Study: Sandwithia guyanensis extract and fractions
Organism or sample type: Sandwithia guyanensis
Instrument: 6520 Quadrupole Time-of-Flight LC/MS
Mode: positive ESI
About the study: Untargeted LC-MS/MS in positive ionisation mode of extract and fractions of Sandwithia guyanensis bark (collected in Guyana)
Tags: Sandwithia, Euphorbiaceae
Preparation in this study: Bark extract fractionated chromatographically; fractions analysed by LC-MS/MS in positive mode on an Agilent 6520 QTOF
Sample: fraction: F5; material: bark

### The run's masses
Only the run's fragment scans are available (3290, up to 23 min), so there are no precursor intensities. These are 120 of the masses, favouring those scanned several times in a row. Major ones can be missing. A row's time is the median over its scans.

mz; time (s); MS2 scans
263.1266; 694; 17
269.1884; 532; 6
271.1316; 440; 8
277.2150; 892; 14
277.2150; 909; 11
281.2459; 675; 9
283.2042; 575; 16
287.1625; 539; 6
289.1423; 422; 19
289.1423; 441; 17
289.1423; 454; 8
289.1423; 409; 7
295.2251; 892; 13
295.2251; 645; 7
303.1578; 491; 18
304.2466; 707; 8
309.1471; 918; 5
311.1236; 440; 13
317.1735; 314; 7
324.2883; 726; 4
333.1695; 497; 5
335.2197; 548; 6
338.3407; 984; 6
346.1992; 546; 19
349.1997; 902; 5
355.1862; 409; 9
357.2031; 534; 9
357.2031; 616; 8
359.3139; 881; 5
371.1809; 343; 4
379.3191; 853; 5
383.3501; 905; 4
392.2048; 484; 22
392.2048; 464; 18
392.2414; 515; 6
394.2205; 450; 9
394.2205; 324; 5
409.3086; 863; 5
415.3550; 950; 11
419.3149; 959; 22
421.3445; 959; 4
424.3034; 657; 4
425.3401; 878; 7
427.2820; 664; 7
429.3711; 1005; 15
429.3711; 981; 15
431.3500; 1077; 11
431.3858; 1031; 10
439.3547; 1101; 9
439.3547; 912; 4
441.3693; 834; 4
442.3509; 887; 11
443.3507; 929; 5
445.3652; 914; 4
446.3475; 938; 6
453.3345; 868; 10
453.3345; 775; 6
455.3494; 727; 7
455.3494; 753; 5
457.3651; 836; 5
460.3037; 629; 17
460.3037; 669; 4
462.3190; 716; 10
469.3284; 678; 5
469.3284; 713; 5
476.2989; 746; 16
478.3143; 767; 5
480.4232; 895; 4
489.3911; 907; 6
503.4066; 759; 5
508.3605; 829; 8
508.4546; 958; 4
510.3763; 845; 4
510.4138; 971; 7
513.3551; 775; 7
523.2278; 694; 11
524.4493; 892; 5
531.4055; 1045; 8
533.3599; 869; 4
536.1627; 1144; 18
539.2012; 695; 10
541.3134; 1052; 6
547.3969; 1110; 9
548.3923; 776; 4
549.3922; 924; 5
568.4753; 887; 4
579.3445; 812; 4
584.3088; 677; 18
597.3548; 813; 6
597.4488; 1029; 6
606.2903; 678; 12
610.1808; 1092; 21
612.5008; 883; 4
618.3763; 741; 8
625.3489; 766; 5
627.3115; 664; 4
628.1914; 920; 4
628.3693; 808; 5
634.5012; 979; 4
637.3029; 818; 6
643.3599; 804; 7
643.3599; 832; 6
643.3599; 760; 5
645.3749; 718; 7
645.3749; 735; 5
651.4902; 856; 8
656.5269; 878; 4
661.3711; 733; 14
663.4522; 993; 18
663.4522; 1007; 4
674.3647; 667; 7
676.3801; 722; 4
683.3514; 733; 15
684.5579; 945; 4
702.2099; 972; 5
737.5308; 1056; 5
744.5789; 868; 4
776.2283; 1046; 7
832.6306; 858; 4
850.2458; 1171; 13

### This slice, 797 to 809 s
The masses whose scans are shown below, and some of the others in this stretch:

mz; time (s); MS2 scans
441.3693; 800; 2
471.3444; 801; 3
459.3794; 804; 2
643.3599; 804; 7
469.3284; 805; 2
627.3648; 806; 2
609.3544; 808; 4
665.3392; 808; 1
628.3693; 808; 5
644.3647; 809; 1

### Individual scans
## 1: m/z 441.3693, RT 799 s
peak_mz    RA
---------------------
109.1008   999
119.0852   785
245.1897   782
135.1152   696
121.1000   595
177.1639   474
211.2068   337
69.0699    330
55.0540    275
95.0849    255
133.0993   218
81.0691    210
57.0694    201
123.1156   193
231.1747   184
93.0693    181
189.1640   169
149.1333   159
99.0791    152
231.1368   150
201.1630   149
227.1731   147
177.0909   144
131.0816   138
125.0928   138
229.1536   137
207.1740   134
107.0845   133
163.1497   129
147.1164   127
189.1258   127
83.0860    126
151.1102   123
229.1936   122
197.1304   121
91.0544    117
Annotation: Tentative composition C30H49O2+. This scan alone may not settle the call.
Peaks: 245.1897 = C17H25O+; 231.1747 = C16H23O+; 207.1740 = C14H23O+; 201.1630 = C15H21+; 189.1640 = C14H21+; 177.1639 = C13H21+; 177.0909 = C11H13O2+; 149.1333 = C11H17+; 147.1164 = C11H15+; 119.0852 = C9H11+; 109.1008 = C8H13+; 95.0849 = C7H11+; 93.0693 = C7H9+; 91.0544 = C7H7+; 83.0860 = C6H11+; 81.0691 = C6H9+; 69.0699 = C5H9+; 57.0694 = C4H9+; 55.0540 = C4H7+

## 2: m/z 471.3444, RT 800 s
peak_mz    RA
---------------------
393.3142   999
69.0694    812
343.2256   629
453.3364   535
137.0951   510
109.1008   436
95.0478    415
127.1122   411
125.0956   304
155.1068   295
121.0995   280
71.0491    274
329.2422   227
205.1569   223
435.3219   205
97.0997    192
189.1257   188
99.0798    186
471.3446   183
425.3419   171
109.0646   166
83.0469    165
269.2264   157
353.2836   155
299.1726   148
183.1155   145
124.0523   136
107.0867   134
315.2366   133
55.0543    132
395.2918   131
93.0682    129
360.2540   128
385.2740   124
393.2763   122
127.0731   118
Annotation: The ion is C30H47O4+.
Peaks: 471.3446 = precursor; 453.3364 = C30H45O3+ (loss of H2O); 425.3419 = C29H45O2+ (loss of CH2O2); 393.3142 = C28H41O+ (loss of C2H6O3); 385.2740 = C25H37O3+ (loss of C5H10O); 353.2836 = C25H37O+; 343.2256 = C22H31O3+; 269.2264 = C20H29+; 155.1068 = C9H15O2+; 127.1122 = C8H15O+; 125.0956 = C8H13O+; 124.0523 = C7H8O2+•; 109.1008 = C8H13+; 109.0646 = C7H9O+; 99.0798 = C6H11O+; 71.0491 = C4H7O+; 69.0694 = C5H9+; 55.0543 = C4H7+

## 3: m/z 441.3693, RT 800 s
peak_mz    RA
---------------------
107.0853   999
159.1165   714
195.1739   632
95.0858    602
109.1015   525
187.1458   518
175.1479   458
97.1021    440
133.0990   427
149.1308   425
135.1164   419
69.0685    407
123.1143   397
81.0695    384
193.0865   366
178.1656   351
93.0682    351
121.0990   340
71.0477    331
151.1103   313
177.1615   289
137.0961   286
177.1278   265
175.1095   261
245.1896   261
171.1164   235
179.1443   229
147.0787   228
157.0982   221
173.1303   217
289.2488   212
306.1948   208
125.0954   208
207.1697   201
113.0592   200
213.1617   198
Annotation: Tentative composition C30H49O2+.

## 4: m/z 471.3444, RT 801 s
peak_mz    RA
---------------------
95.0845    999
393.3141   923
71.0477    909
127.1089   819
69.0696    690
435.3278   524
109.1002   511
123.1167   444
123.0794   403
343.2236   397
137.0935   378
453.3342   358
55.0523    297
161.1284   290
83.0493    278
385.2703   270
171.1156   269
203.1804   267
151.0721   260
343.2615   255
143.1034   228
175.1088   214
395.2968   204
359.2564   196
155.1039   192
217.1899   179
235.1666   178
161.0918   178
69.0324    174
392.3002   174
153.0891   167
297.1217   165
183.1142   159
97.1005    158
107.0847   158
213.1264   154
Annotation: Tentative composition C30H47O4+.

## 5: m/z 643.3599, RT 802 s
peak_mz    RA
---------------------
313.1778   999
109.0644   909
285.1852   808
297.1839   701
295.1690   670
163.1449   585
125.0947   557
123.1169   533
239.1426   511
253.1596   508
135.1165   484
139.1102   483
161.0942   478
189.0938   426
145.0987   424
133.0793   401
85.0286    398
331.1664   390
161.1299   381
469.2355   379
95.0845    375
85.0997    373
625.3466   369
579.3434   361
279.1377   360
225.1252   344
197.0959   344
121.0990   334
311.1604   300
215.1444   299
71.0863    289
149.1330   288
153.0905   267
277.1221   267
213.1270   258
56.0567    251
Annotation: Small ions: 149.1330 C11H17+, 135.1165 C10H15+, 123.1169 C9H15+, 85.0286 C4H5O2+, 71.0863 C5H11+.

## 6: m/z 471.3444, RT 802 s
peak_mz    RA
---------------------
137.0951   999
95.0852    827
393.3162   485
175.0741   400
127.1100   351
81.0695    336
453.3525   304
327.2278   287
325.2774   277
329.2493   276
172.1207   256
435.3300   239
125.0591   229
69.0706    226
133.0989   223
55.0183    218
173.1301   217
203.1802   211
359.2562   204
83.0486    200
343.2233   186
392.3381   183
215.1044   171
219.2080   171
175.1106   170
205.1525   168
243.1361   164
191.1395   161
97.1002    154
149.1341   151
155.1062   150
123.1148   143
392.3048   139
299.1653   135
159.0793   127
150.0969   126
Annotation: Tentative composition C30H47O4+.

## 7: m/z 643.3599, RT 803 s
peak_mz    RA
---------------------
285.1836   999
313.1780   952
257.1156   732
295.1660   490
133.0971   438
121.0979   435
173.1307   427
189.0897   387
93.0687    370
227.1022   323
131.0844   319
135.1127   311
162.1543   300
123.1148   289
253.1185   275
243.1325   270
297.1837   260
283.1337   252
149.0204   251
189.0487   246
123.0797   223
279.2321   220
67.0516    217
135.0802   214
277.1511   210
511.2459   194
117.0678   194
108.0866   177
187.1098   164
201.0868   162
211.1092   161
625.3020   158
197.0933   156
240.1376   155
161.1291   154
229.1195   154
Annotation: Small ions: 135.1127 C5H15N2O2+, 133.0971 C5H13N2O2+.

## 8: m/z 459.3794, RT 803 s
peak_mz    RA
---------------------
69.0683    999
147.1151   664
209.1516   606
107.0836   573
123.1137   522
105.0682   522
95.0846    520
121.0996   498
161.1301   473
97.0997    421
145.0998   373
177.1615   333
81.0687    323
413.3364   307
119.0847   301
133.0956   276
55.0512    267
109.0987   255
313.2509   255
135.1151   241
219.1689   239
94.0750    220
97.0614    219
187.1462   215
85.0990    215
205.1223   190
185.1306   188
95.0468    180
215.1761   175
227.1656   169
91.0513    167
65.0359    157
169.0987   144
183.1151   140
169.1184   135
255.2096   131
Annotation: Tentative composition C30H51O3+. Some main peaks are unassigned, so the spectrum may be mixed.

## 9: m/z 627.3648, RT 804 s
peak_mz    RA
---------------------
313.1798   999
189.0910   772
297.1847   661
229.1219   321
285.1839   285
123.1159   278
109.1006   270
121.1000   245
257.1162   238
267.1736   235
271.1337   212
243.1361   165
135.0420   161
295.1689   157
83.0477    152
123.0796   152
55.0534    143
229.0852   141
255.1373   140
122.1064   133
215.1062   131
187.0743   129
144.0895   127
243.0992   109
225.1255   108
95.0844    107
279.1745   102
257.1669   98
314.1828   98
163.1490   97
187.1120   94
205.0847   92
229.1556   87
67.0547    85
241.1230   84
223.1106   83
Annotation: Ion C40H51O6+, likely [M+H]+ of C40H50O6; structure open.
Peaks: 313.1798 = C20H25O3+; 297.1847 = C20H25O2+; 295.1689 = C20H23O2+; 285.1839 = C19H25O2+; 279.1745 = C20H23O+; 271.1337 = C17H19O3+; 267.1736 = C19H23O+; 257.1162 = C16H17O3+; 255.1373 = C17H19O2+; 241.1230 = C16H17O2+; 229.1219 = C15H17O2+; 229.0852 = C14H13O3+; 215.1062 = C14H15O2+; 189.0910 = C12H13O2+; 187.1120 = C13H15O+; 163.1490 = C12H19+; 123.1159 = C9H15+; 123.0796 = C8H11O+; 109.1006 = C8H13+; 67.0547 = C5H7+; 55.0534 = C4H7+

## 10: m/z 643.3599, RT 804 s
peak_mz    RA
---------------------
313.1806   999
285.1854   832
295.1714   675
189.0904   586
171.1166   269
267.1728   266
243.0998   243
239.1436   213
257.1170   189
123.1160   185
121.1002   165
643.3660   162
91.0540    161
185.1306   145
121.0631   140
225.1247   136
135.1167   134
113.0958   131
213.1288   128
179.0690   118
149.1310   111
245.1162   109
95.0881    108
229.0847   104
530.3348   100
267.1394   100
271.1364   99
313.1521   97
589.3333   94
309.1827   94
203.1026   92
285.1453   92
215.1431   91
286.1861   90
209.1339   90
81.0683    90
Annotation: Small ions: 171.1166 C13H15+, 135.1167 C10H15+, 91.0540 C7H7+.

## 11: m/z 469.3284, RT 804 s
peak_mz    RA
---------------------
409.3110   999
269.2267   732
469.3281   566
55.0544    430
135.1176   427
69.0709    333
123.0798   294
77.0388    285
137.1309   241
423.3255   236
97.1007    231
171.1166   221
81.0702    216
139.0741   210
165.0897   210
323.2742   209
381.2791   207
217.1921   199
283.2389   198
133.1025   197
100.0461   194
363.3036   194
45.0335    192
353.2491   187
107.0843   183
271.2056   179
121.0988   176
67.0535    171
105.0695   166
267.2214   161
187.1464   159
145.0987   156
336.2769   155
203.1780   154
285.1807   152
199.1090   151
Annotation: Neutral losses: CH2O2 to 423.3255. Small ions: 171.1166 C13H15+, 135.1176 C10H15+, 105.0695 C8H9+, 97.1007 C7H13+, 81.0702 C6H9+, 77.0388 C6H5+, 55.0544 C4H7+, 45.0335 C2H5O+.

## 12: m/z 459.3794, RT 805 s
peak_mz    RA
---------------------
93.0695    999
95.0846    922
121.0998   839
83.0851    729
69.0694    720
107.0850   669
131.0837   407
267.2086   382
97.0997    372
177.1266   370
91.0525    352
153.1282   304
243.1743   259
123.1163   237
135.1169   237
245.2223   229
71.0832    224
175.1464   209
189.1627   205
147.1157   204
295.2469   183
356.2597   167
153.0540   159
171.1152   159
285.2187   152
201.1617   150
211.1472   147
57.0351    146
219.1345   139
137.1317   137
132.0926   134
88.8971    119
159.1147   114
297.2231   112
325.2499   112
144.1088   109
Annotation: Tentative composition C30H51O3+. This scan alone may not settle the call.
Peaks: 243.1743 = C17H23O+; 211.1472 = C16H19+; 177.1266 = C12H17O+; 153.1282 = C10H17O+; 153.0540 = C8H9O3+; 137.1317 = C10H17+; 135.1169 = C10H15+; 132.0926 = C10H12+•; 123.1163 = C9H15+; 107.0850 = C8H11+; 95.0846 = C7H11+; 93.0695 = C7H9+; 83.0851 = C6H11+; 69.0694 = C5H9+

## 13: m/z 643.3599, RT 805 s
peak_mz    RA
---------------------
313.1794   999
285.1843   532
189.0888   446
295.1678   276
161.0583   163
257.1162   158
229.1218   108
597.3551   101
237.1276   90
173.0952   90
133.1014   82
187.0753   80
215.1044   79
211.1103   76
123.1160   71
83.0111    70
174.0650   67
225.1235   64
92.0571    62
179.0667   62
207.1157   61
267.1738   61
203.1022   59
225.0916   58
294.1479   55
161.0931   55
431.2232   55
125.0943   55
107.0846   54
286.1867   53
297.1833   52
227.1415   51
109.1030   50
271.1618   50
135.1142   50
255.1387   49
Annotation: Tentative composition C40H51O7+.
Peaks: 597.3551 = C39H49O5+ (loss of CH2O2); 431.2232 = C28H31O4+; 313.1794 = C20H25O3+; 285.1843 = C19H25O2+; 267.1738 = C19H23O+; 257.1162 = C16H17O3+; 255.1387 = C17H19O2+; 237.1276 = C17H17O+; 229.1218 = C15H17O2+; 225.0916 = C15H13O2+; 187.0753 = C12H11O2+; 173.0952 = C12H13O+; 133.1014 = C10H13+; 123.1160 = C9H15+

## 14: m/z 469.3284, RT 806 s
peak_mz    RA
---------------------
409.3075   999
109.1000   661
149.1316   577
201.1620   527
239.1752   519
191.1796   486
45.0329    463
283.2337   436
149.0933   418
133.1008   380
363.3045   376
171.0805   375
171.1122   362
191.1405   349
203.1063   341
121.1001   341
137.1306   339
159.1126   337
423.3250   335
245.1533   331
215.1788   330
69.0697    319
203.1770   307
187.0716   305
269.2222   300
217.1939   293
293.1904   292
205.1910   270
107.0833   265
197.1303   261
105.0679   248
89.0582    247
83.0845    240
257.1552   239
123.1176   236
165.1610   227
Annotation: Ion C30H45O4+, likely [M+H]+ of C30H44O4; structure open.

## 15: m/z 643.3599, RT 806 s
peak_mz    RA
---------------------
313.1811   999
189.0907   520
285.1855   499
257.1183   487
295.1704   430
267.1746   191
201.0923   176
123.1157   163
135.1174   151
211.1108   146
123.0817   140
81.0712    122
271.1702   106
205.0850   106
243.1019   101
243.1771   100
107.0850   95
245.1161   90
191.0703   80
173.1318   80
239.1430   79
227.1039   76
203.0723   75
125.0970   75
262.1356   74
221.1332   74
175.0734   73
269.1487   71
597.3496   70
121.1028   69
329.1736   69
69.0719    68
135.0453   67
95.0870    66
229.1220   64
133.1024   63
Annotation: Small ions: 173.1318 C13H17+, 135.1174 C10H15+, 107.0850 C8H11+.

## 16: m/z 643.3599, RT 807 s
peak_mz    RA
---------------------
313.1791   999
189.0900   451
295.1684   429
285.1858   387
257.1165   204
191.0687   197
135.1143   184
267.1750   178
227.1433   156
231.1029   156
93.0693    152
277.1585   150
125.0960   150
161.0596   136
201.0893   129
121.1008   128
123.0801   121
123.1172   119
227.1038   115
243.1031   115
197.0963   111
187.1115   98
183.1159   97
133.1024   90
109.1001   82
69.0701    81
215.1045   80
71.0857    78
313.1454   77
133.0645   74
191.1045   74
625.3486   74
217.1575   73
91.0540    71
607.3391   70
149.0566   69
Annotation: Small ions: 125.0960 C8H13O+, 123.1172 C9H15+, 93.0693 C7H9+, 91.0540 C7H7+, 71.0857 C5H11+, 69.0701 C5H9+.

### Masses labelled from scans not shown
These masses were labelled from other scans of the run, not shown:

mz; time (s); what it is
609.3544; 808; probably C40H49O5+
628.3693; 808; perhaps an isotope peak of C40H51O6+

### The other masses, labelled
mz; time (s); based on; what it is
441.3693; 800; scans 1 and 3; tentatively C30H49O2+
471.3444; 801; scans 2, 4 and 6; C30H47O4+
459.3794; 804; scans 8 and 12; tentatively C30H51O3+ (the spectrum may be mixed)
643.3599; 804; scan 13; tentatively C40H51O7+
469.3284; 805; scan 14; probably C30H44O4 [M+H]+
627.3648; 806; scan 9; probably C40H50O6 [M+H]+
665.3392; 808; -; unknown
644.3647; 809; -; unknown